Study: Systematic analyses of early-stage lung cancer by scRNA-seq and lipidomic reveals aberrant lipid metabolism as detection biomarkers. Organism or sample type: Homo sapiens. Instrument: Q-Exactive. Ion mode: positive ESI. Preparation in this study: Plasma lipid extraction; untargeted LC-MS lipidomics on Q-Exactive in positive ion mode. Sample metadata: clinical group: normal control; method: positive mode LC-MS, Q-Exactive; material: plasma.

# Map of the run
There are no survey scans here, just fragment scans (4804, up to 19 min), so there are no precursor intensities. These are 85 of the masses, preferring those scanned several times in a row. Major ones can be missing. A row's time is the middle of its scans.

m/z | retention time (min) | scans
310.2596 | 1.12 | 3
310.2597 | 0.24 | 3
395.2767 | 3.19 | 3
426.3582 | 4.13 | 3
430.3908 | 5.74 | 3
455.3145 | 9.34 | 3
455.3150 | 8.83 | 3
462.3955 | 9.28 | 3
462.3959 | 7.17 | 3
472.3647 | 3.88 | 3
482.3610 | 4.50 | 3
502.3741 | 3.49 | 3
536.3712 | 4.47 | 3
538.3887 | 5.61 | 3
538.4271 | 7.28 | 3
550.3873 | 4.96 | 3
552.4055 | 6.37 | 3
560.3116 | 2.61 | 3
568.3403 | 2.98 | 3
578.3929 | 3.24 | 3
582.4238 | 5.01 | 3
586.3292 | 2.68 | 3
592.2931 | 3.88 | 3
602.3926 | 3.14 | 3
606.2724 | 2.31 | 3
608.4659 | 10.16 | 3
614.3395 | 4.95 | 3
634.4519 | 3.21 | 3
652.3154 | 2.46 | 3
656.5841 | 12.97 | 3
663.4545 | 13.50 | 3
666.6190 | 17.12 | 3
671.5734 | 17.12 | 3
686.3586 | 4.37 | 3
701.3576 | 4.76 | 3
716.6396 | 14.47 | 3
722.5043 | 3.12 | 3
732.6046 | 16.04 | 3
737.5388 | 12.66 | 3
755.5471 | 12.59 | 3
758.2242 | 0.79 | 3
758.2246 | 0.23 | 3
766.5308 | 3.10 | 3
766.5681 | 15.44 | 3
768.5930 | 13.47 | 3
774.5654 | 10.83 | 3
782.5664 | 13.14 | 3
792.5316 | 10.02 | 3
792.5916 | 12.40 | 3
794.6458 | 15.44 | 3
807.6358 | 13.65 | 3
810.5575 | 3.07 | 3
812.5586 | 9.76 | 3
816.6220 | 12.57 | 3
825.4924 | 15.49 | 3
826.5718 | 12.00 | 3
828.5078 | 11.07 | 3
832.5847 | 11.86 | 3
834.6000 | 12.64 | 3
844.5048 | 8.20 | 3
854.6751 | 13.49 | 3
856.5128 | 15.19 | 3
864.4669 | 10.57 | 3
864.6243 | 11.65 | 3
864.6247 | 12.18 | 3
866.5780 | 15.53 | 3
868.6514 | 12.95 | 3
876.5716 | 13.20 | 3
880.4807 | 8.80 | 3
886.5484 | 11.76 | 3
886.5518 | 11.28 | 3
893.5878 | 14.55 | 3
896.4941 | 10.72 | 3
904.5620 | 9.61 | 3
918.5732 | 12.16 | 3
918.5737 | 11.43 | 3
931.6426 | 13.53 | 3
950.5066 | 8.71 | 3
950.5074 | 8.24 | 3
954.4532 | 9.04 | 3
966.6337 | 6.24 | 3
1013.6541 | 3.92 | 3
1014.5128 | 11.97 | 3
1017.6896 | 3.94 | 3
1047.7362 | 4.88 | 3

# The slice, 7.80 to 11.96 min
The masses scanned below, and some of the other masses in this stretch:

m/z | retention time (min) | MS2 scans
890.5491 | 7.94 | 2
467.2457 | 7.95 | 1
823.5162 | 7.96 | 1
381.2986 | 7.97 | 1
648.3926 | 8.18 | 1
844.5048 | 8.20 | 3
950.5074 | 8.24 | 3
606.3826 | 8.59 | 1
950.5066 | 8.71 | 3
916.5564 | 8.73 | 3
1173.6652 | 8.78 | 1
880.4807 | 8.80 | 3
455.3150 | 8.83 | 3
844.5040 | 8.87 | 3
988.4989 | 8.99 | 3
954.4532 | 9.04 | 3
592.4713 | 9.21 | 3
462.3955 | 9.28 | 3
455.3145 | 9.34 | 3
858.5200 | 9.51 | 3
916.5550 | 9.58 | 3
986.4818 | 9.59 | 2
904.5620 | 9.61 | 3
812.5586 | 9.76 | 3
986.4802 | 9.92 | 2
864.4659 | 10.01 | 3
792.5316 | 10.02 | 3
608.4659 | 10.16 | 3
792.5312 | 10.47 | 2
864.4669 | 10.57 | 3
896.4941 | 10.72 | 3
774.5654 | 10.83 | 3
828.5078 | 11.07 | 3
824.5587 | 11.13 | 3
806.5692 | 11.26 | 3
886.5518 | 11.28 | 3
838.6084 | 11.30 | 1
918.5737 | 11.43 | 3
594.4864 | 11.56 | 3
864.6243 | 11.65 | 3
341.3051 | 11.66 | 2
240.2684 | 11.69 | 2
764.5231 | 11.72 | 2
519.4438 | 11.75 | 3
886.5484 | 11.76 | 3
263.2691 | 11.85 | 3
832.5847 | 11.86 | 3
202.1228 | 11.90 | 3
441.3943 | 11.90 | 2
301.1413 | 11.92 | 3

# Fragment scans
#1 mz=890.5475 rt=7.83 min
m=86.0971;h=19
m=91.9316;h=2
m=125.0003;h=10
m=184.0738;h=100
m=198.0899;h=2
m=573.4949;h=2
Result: Tentative composition C47H82NNaO11P+. This ion alone may not settle the call.
Peaks:
86.0971 = C5H12N+

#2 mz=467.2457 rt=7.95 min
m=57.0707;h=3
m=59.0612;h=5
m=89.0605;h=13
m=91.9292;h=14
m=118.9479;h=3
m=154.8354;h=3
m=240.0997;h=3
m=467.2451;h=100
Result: Fragments with one fitting formula: 89.0605 C4H9O2+, 59.0612 C2H7N2+, 57.0707 C4H9+. Possible markers: 89.0605 (polyethylene glycol unit).

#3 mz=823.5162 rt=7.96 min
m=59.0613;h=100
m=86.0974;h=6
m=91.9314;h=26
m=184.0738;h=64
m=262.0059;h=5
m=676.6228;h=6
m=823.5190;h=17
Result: Fragments with one fitting formula: 86.0974 C5H12N+, 59.0613 C2H7N2+.

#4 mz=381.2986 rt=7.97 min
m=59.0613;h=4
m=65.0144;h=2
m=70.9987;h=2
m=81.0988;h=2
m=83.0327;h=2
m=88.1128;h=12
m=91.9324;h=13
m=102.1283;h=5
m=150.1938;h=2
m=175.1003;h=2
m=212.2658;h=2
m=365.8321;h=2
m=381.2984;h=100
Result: Fragments with one fitting formula: 102.1283 C6H16N+, 88.1128 C5H14N+, 59.0613 C2H7N2+.

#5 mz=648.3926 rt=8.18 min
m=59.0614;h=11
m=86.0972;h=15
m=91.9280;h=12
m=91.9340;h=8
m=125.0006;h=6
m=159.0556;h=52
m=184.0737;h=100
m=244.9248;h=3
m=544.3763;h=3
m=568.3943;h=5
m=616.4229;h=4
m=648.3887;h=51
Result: Fragments with one fitting formula: 86.0972 C5H12N+, 59.0614 C2H7N2+.

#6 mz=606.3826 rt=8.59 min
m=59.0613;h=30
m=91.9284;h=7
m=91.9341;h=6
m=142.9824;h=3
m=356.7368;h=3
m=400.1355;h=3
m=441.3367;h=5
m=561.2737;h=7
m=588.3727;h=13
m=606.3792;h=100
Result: Losses from the precursor: H2O to 588.3727. Fragments with one fitting formula: 59.0613 C2H7N2+.

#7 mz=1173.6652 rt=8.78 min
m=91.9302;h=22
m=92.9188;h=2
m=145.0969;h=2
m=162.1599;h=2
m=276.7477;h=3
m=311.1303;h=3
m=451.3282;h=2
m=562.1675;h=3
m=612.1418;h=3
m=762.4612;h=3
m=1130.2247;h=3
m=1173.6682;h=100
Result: Fragments with one fitting formula: 162.1599 C7H20N3O+, 145.0969 C6H13N2O2+.

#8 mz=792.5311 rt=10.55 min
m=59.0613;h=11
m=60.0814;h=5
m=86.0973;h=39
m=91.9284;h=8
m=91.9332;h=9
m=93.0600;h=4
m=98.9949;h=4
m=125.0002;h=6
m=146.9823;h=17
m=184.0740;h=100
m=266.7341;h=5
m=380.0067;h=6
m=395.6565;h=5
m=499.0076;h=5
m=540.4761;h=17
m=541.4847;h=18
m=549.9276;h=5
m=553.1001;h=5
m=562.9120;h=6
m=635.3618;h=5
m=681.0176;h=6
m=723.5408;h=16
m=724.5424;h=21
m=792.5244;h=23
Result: Fragments with one fitting formula: 86.0973 C5H12N+, 59.0613 C2H7N2+.

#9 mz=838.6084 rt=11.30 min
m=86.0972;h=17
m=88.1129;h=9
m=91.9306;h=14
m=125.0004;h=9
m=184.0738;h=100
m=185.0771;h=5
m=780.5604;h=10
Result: Fragments with one fitting formula: 88.1129 C5H14N+, 86.0972 C5H12N+.

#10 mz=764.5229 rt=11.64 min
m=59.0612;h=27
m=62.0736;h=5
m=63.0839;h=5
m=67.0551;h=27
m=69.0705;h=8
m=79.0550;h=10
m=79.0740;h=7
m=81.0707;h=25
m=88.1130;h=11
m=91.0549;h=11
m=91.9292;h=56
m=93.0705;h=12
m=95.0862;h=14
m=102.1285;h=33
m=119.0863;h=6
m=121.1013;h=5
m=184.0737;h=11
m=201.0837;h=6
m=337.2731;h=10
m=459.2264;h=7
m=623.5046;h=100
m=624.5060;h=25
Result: The ion is C43H75NO8P+.

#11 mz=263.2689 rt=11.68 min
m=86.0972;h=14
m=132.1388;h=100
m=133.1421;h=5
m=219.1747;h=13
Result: Tentative composition C14H35N2O2+.
Peaks:
132.1388 = C7H18NO+
86.0972 = C5H12N+

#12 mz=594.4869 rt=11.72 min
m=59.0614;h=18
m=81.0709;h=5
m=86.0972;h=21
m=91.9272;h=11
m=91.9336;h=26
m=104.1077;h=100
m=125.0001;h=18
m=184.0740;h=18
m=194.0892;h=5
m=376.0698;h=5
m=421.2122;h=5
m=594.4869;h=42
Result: Ion C32H69NO6P+, likely [M+H]+ of C32H68NO6P; structure open.
Peaks:
594.4869 = precursor
125.0001 = C2H6O4P+
104.1077 = C5H14NO+
86.0972 = C5H12N+
81.0709 = C6H9+

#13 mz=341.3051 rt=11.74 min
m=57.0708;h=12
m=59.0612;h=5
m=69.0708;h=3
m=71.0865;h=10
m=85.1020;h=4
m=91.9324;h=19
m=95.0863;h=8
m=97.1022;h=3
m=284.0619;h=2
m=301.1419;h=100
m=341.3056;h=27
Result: The ion is C21H41O3+. Some main peaks are unassigned, so the spectrum may be mixed.

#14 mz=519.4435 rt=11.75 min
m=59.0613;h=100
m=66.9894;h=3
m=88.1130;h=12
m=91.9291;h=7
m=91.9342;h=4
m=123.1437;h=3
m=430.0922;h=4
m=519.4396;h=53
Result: Tentative composition C31H60NaO4+. This ion alone may not settle the call. Some main peaks are unassigned, so the spectrum may be mixed.

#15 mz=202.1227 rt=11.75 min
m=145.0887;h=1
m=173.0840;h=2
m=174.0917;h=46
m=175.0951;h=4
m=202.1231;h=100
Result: [M+H]+ of C13H15NO; best candidate, uncertain: 6-ethoxy-2,4-dimethylquinoline, CCOc1ccc2nc(C)cc(C)c2c1.
Peaks:
202.1231 = precursor
174.0917 = C11H12NO+ loss of C2H4
Structure candidates for C13H15NO [M+H]+, most likely first:
6-ethoxy-2,4-dimethylquinoline, CCOc1ccc2nc(C)cc(C)c2c1: 0.67
not listed: 0.33

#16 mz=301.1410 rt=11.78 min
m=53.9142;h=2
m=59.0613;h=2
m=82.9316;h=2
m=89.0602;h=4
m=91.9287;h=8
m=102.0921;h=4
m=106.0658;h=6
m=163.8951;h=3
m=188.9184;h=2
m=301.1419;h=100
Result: Fragments with one fitting formula: 106.0658 C7H8N+, 89.0602 C4H9O2+, 59.0613 C2H7N2+. Possible markers: 89.0602 (polyethylene glycol unit).

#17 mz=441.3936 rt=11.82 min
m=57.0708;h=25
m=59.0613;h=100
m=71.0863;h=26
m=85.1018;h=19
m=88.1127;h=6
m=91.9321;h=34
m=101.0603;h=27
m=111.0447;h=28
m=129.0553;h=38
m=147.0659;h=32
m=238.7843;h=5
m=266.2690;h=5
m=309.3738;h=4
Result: Ion C27H53O4+, likely [M+H]+ of C27H52O4; structure open.
Peaks:
147.0659 = C6H11O4+
129.0553 = C6H9O3+
111.0447 = C6H7O2+
101.0603 = C5H9O2+
85.1018 = C6H13+
71.0863 = C5H11+
57.0708 = C4H9+
Structure candidates for C27H52O4 [M+H]+, most likely first:
CCCCCCCCCCCCCOC(=O)CCCCC(=O)OCCCCCCCC (in silico): 0.14
not listed: 0.86

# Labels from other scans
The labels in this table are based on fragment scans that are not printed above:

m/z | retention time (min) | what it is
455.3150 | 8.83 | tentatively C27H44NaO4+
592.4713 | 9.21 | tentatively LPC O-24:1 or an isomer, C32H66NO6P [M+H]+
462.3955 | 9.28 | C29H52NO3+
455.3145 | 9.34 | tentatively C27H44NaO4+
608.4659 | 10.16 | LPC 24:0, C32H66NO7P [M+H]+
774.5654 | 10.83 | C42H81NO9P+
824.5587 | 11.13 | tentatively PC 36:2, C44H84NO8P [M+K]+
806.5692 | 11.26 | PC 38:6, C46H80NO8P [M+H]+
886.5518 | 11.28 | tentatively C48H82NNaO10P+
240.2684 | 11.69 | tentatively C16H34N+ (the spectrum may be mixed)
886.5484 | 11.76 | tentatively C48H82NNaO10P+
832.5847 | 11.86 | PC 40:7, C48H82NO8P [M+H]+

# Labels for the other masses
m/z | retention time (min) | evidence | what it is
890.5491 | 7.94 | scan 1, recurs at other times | tentatively C47H82NNaO11P+ (perhaps background, or a peak's tail)
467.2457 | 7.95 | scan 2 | unknown
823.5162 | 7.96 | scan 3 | unknown
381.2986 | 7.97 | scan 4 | unknown
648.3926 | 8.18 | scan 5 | unknown
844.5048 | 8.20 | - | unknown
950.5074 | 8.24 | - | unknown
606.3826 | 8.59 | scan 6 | unknown
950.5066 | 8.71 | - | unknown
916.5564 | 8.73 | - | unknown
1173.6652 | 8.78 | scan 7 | unknown
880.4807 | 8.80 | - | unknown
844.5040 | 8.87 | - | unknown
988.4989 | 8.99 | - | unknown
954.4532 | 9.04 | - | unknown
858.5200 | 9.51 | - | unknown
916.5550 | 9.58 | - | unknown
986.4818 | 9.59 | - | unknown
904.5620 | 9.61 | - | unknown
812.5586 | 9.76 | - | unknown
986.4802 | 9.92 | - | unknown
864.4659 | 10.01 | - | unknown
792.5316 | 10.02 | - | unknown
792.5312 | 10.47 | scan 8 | unknown
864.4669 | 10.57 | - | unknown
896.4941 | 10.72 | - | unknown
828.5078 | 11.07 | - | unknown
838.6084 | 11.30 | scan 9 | unknown
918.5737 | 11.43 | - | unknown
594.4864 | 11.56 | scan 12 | probably C32H68NO6P [M+H]+
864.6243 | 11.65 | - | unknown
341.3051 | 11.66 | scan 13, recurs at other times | probably C21H41O3+ (the spectrum may be mixed) (perhaps background, or a peak's tail)
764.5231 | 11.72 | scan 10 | probably C43H75NO8P+
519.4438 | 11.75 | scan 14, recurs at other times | tentatively C31H60NaO4+ (the spectrum may be mixed) (perhaps background, or a peak's tail)
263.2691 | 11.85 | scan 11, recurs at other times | tentatively C14H35N2O2+ (perhaps background, or a peak's tail)
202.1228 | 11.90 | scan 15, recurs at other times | tentatively 6-ethoxy-2,4-dimethylquinoline, C13H15NO [M+H]+ (perhaps background, or a peak's tail)
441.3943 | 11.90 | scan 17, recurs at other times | probably C27H52O4 [M+H]+ (perhaps background, or a peak's tail)
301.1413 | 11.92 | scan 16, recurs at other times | unknown (perhaps background, or a peak's tail)